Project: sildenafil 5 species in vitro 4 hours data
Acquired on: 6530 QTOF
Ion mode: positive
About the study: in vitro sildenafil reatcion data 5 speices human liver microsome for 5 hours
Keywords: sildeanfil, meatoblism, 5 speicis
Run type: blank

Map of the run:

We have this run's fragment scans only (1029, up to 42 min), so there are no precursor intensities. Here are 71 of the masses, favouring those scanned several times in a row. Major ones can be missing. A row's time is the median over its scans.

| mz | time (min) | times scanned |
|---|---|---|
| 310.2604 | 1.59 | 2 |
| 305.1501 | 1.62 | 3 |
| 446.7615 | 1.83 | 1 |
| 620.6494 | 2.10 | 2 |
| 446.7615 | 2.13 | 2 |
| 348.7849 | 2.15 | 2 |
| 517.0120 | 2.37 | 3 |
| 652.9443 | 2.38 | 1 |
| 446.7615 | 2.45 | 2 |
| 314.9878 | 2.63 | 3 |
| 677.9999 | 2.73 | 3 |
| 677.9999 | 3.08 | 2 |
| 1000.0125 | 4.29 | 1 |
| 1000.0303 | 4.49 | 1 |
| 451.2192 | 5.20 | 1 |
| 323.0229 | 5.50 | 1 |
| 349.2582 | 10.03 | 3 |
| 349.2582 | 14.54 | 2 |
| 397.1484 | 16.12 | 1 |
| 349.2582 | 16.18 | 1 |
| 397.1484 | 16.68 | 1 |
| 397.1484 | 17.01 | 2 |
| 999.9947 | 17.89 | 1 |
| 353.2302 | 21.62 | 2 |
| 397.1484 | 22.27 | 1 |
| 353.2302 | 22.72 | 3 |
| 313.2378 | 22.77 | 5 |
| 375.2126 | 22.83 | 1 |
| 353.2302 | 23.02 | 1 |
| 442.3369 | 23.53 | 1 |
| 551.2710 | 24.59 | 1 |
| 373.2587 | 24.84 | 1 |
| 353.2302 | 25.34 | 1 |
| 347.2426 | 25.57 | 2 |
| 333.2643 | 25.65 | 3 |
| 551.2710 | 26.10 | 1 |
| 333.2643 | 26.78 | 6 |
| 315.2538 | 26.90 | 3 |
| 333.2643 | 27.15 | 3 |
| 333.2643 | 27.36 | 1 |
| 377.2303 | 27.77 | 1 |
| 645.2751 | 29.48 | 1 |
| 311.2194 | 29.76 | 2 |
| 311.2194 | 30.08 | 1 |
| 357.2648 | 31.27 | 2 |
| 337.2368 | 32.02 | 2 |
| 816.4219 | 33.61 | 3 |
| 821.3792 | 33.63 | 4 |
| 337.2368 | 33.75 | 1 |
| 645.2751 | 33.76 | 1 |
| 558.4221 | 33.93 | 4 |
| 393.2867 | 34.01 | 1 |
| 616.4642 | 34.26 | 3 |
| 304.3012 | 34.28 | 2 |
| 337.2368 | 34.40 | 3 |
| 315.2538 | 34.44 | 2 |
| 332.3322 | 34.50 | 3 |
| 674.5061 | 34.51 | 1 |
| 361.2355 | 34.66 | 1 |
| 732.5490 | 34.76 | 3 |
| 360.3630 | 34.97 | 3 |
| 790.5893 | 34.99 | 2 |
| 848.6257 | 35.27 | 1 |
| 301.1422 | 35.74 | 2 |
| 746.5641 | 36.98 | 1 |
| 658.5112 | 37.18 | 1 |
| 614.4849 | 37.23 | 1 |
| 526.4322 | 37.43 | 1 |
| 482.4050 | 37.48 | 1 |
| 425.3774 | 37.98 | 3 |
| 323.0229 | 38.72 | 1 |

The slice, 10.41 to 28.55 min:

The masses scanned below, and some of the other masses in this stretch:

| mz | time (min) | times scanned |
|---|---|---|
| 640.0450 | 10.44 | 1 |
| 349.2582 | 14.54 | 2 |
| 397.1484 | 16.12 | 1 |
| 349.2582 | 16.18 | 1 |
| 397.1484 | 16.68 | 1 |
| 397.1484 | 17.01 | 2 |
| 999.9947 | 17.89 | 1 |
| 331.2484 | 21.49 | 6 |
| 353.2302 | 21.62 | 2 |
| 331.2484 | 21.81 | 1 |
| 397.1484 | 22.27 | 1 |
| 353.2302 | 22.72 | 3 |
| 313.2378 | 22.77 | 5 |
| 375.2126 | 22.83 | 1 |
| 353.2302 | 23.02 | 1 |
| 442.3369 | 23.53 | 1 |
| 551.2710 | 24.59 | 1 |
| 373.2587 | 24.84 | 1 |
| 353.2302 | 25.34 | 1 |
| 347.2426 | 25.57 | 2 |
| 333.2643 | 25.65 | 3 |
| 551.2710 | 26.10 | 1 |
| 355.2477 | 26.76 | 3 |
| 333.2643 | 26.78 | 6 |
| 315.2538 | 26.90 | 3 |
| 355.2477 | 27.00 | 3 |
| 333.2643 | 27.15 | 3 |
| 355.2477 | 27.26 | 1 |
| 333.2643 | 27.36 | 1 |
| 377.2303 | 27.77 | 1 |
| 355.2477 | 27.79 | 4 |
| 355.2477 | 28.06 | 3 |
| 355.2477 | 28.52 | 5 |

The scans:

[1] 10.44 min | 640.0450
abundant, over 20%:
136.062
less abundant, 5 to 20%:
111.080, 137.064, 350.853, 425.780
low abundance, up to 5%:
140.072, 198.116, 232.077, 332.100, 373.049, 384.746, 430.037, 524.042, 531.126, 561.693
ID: Best ion formula, uncertain: C15H25N5O17P3+.
Chance of each structure for C15H24N5O17P3 [M+H]+: ADP-ribose 1''-phosphate, Nc1ncnc2c1ncn2C1OC(COP(=O)(O)OP(=O)(O)OCC2OC(OP(=O)(O)O)C(O)C2O)C(O)C1O 0.14 | ADP-ribose 2'-phosphate, Nc1ncnc2c1ncn2C1OC(COP(=O)(O)OP(=O)(O)OC2OC(CO)C(O)C2O)C(O)C1OP(=O)(O)O 0.05 | Nc1ncnc2c1ncn2C1OC(COP(=O)(O)OP(=O)(O)OCC2OC(O)C(O)C2O)C(O)C1OP(=O)(O)O 0.04 | Nc1ncnc2c1ncn2C1OC(COP(=O)(OCC(O)C(O)C(C=O)OP(=O)(O)O)OP(=O)(O)O)C(O)C1O 0.04 | Nc1ncnc2c1ncn2C1(C2OC(CO)C(O)C2O)OC(COP(=O)(O)OP(=O)(O)OP(=O)(O)O)C(O)C1O 0.03 | other 0.70
Peak assignments: 136.062 = C5H6N5+

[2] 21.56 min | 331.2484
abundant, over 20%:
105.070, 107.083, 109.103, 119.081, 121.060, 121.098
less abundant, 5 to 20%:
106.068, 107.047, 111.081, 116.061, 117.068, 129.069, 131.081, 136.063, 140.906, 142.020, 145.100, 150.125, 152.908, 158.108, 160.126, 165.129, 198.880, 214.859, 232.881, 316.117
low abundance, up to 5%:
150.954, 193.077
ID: Best ion formula, uncertain: C18H35O5+. A better scan would help confirm this. Some main peaks are unassigned, so the spectrum may be mixed.

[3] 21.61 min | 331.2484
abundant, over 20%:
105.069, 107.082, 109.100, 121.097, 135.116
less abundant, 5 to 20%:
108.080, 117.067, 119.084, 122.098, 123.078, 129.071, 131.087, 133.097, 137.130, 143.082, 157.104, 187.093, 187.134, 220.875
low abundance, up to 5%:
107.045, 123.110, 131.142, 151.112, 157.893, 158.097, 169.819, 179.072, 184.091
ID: Best ion formula, uncertain: C18H35O5+. A better scan would help confirm this. Some main peaks are unassigned, so the spectrum may be mixed.

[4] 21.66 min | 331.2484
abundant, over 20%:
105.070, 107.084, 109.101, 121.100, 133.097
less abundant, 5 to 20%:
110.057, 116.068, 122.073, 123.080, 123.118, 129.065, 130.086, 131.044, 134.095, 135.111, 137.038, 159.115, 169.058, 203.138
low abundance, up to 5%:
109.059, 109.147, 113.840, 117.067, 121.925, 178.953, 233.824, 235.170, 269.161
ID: Ion C18H35O5+, likely [M+H]+ of C18H34O5; structure open.

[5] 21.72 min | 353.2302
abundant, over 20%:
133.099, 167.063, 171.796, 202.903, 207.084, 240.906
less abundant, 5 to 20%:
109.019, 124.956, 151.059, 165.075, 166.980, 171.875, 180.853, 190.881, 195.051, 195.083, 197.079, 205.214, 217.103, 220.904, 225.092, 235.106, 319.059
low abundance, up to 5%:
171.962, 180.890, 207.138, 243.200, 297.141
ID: Best ion formula, uncertain: C18H34NaO5+. Another ion of the same compound would help confirm this. Some main peaks are unassigned, so the spectrum may be mixed.

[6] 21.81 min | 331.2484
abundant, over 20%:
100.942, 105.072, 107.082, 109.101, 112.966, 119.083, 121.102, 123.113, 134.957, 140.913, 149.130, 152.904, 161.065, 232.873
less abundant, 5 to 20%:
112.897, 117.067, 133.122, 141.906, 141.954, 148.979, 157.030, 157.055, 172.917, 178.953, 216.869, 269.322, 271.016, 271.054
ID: Best ion formula, uncertain: C18H35O5+. A better scan would help confirm this. Some main peaks are unassigned, so the spectrum may be mixed.

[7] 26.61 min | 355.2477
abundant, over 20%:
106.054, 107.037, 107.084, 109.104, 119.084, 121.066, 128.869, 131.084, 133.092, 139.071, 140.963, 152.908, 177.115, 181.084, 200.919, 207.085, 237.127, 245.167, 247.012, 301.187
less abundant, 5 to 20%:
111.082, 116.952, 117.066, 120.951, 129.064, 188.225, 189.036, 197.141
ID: Best ion formula, uncertain: C20H35O5+. A better scan would help confirm this. Some main peaks are unassigned, so the spectrum may be mixed.

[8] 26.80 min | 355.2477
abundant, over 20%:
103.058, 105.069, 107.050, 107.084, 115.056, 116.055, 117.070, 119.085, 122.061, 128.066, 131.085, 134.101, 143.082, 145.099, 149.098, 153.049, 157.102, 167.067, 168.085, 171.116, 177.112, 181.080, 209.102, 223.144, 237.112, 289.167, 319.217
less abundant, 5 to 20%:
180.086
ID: Best ion formula, uncertain: C20H35O5+. Some main peaks are unassigned, so the spectrum may be mixed.

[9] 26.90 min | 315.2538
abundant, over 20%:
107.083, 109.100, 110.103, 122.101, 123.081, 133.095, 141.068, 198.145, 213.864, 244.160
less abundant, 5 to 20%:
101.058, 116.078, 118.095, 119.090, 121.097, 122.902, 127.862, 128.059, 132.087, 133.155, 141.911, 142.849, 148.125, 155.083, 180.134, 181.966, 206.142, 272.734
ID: Best ion formula, uncertain: C18H35O4+. Some main peaks are unassigned, so the spectrum may be mixed.

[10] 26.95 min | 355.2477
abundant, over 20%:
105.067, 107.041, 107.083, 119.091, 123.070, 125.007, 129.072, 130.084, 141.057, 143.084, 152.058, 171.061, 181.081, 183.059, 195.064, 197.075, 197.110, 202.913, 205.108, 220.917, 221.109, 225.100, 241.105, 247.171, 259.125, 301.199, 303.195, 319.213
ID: Best ion formula, uncertain: C20H35O5+. A better scan would help confirm this. Some main peaks are unassigned, so the spectrum may be mixed.

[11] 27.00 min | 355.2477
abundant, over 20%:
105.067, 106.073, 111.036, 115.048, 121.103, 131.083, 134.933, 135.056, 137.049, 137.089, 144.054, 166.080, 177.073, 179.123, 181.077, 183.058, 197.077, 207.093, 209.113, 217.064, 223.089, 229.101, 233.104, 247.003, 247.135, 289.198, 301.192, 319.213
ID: Ion formula C20H35O5+; adduct and structure open. A better scan would help confirm this. Some main peaks are unassigned, so the spectrum may be mixed.

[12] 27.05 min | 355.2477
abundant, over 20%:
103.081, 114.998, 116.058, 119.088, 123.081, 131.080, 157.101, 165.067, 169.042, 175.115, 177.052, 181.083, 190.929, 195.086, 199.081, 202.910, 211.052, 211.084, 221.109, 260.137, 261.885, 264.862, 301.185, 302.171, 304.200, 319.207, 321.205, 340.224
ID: Ion formula C20H35O5+; adduct and structure open. A better scan would help confirm this. Some main peaks are unassigned, so the spectrum may be mixed.

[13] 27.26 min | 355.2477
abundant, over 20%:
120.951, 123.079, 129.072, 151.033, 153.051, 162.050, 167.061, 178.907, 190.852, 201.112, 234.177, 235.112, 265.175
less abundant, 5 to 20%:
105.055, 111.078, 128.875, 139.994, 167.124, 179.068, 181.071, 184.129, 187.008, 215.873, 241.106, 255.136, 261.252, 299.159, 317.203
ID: Best ion formula, uncertain: C20H35O5+. A better scan would help confirm this. Some main peaks are unassigned, so the spectrum may be mixed.

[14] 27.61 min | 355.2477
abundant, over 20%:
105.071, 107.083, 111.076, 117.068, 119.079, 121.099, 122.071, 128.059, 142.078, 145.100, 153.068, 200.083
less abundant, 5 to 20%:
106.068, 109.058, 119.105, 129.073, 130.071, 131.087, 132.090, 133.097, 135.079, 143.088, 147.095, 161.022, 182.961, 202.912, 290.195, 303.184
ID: Best ion formula, uncertain: C20H35O5+. Some main peaks are unassigned, so the spectrum may be mixed.

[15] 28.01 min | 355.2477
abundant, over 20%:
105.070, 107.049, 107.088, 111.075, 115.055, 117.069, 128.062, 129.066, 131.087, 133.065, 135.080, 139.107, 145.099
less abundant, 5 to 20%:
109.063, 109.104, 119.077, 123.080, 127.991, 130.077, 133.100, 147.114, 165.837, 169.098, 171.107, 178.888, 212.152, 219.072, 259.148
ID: Ion formula C20H35O5+; adduct and structure open.

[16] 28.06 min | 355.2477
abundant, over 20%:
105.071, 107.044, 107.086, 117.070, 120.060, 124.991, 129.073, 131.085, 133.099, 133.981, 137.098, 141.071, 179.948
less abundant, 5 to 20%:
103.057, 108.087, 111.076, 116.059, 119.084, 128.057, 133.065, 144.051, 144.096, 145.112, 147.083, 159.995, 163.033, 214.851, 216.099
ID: Best ion formula, uncertain: C20H35O5+. A better scan would help confirm this. Some main peaks are unassigned, so the spectrum may be mixed.

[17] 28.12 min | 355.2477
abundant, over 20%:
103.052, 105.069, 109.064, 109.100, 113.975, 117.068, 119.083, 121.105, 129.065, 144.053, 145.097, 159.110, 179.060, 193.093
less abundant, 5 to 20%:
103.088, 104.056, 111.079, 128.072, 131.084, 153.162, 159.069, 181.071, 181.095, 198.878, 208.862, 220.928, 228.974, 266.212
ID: Best ion formula, uncertain: C20H35O5+. Some main peaks are unassigned, so the spectrum may be mixed.

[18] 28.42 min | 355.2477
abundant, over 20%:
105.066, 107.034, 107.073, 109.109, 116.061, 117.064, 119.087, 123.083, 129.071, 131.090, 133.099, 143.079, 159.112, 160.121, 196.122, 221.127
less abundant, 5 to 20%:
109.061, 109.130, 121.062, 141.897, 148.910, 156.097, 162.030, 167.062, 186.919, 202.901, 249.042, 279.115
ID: Best ion formula, uncertain: C20H35O5+. Some main peaks are unassigned, so the spectrum may be mixed.

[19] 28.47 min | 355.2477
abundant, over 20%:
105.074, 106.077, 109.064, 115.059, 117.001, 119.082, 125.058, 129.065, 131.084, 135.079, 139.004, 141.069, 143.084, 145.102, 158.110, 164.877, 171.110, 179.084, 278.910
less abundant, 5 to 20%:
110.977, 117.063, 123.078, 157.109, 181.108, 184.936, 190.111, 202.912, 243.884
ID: Best ion formula, uncertain: C20H35O5+. Some main peaks are unassigned, so the spectrum may be mixed.

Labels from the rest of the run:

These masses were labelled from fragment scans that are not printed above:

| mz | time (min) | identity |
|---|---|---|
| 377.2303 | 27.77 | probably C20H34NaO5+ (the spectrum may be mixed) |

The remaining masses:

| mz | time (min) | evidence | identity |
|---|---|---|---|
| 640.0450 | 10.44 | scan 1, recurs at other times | tentatively C15H25N5O17P3+ (perhaps background, or a peak's tail) |
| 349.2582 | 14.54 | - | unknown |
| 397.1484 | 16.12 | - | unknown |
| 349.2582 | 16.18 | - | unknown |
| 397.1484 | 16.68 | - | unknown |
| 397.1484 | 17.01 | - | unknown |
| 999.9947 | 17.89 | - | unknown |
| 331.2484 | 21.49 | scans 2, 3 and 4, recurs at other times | probably C18H34O5 [M+H]+ (perhaps background, or a peak's tail) |
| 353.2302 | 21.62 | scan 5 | tentatively C18H34NaO5+ (the spectrum may be mixed) |
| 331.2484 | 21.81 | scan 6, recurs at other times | tentatively C18H35O5+ (the spectrum may be mixed) (perhaps background, or a peak's tail) |
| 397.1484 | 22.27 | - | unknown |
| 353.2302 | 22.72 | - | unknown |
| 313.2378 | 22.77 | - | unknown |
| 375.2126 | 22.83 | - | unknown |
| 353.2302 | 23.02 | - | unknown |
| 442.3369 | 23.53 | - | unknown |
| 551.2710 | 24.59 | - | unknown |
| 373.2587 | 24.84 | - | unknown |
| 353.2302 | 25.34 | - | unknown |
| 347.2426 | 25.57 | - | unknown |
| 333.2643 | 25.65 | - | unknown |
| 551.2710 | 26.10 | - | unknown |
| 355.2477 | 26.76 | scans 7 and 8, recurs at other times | tentatively C20H35O5+ (the spectrum may be mixed) (perhaps background, or a peak's tail) |
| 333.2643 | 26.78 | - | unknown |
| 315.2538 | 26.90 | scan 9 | tentatively C18H35O4+ (the spectrum may be mixed) |
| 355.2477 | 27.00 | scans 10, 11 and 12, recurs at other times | tentatively C20H35O5+ (the spectrum may be mixed) (perhaps background, or a peak's tail) |
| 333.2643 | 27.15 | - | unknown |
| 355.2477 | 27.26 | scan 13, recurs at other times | tentatively C20H35O5+ (the spectrum may be mixed) (perhaps background, or a peak's tail) |
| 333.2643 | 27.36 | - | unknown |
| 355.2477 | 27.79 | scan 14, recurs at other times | tentatively C20H35O5+ (the spectrum may be mixed) (perhaps background, or a peak's tail) |
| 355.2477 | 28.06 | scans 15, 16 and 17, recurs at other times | probably C20H35O5+ (perhaps background, or a peak's tail) |
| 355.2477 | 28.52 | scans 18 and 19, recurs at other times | tentatively C20H35O5+ (the spectrum may be mixed) (perhaps background, or a peak's tail) |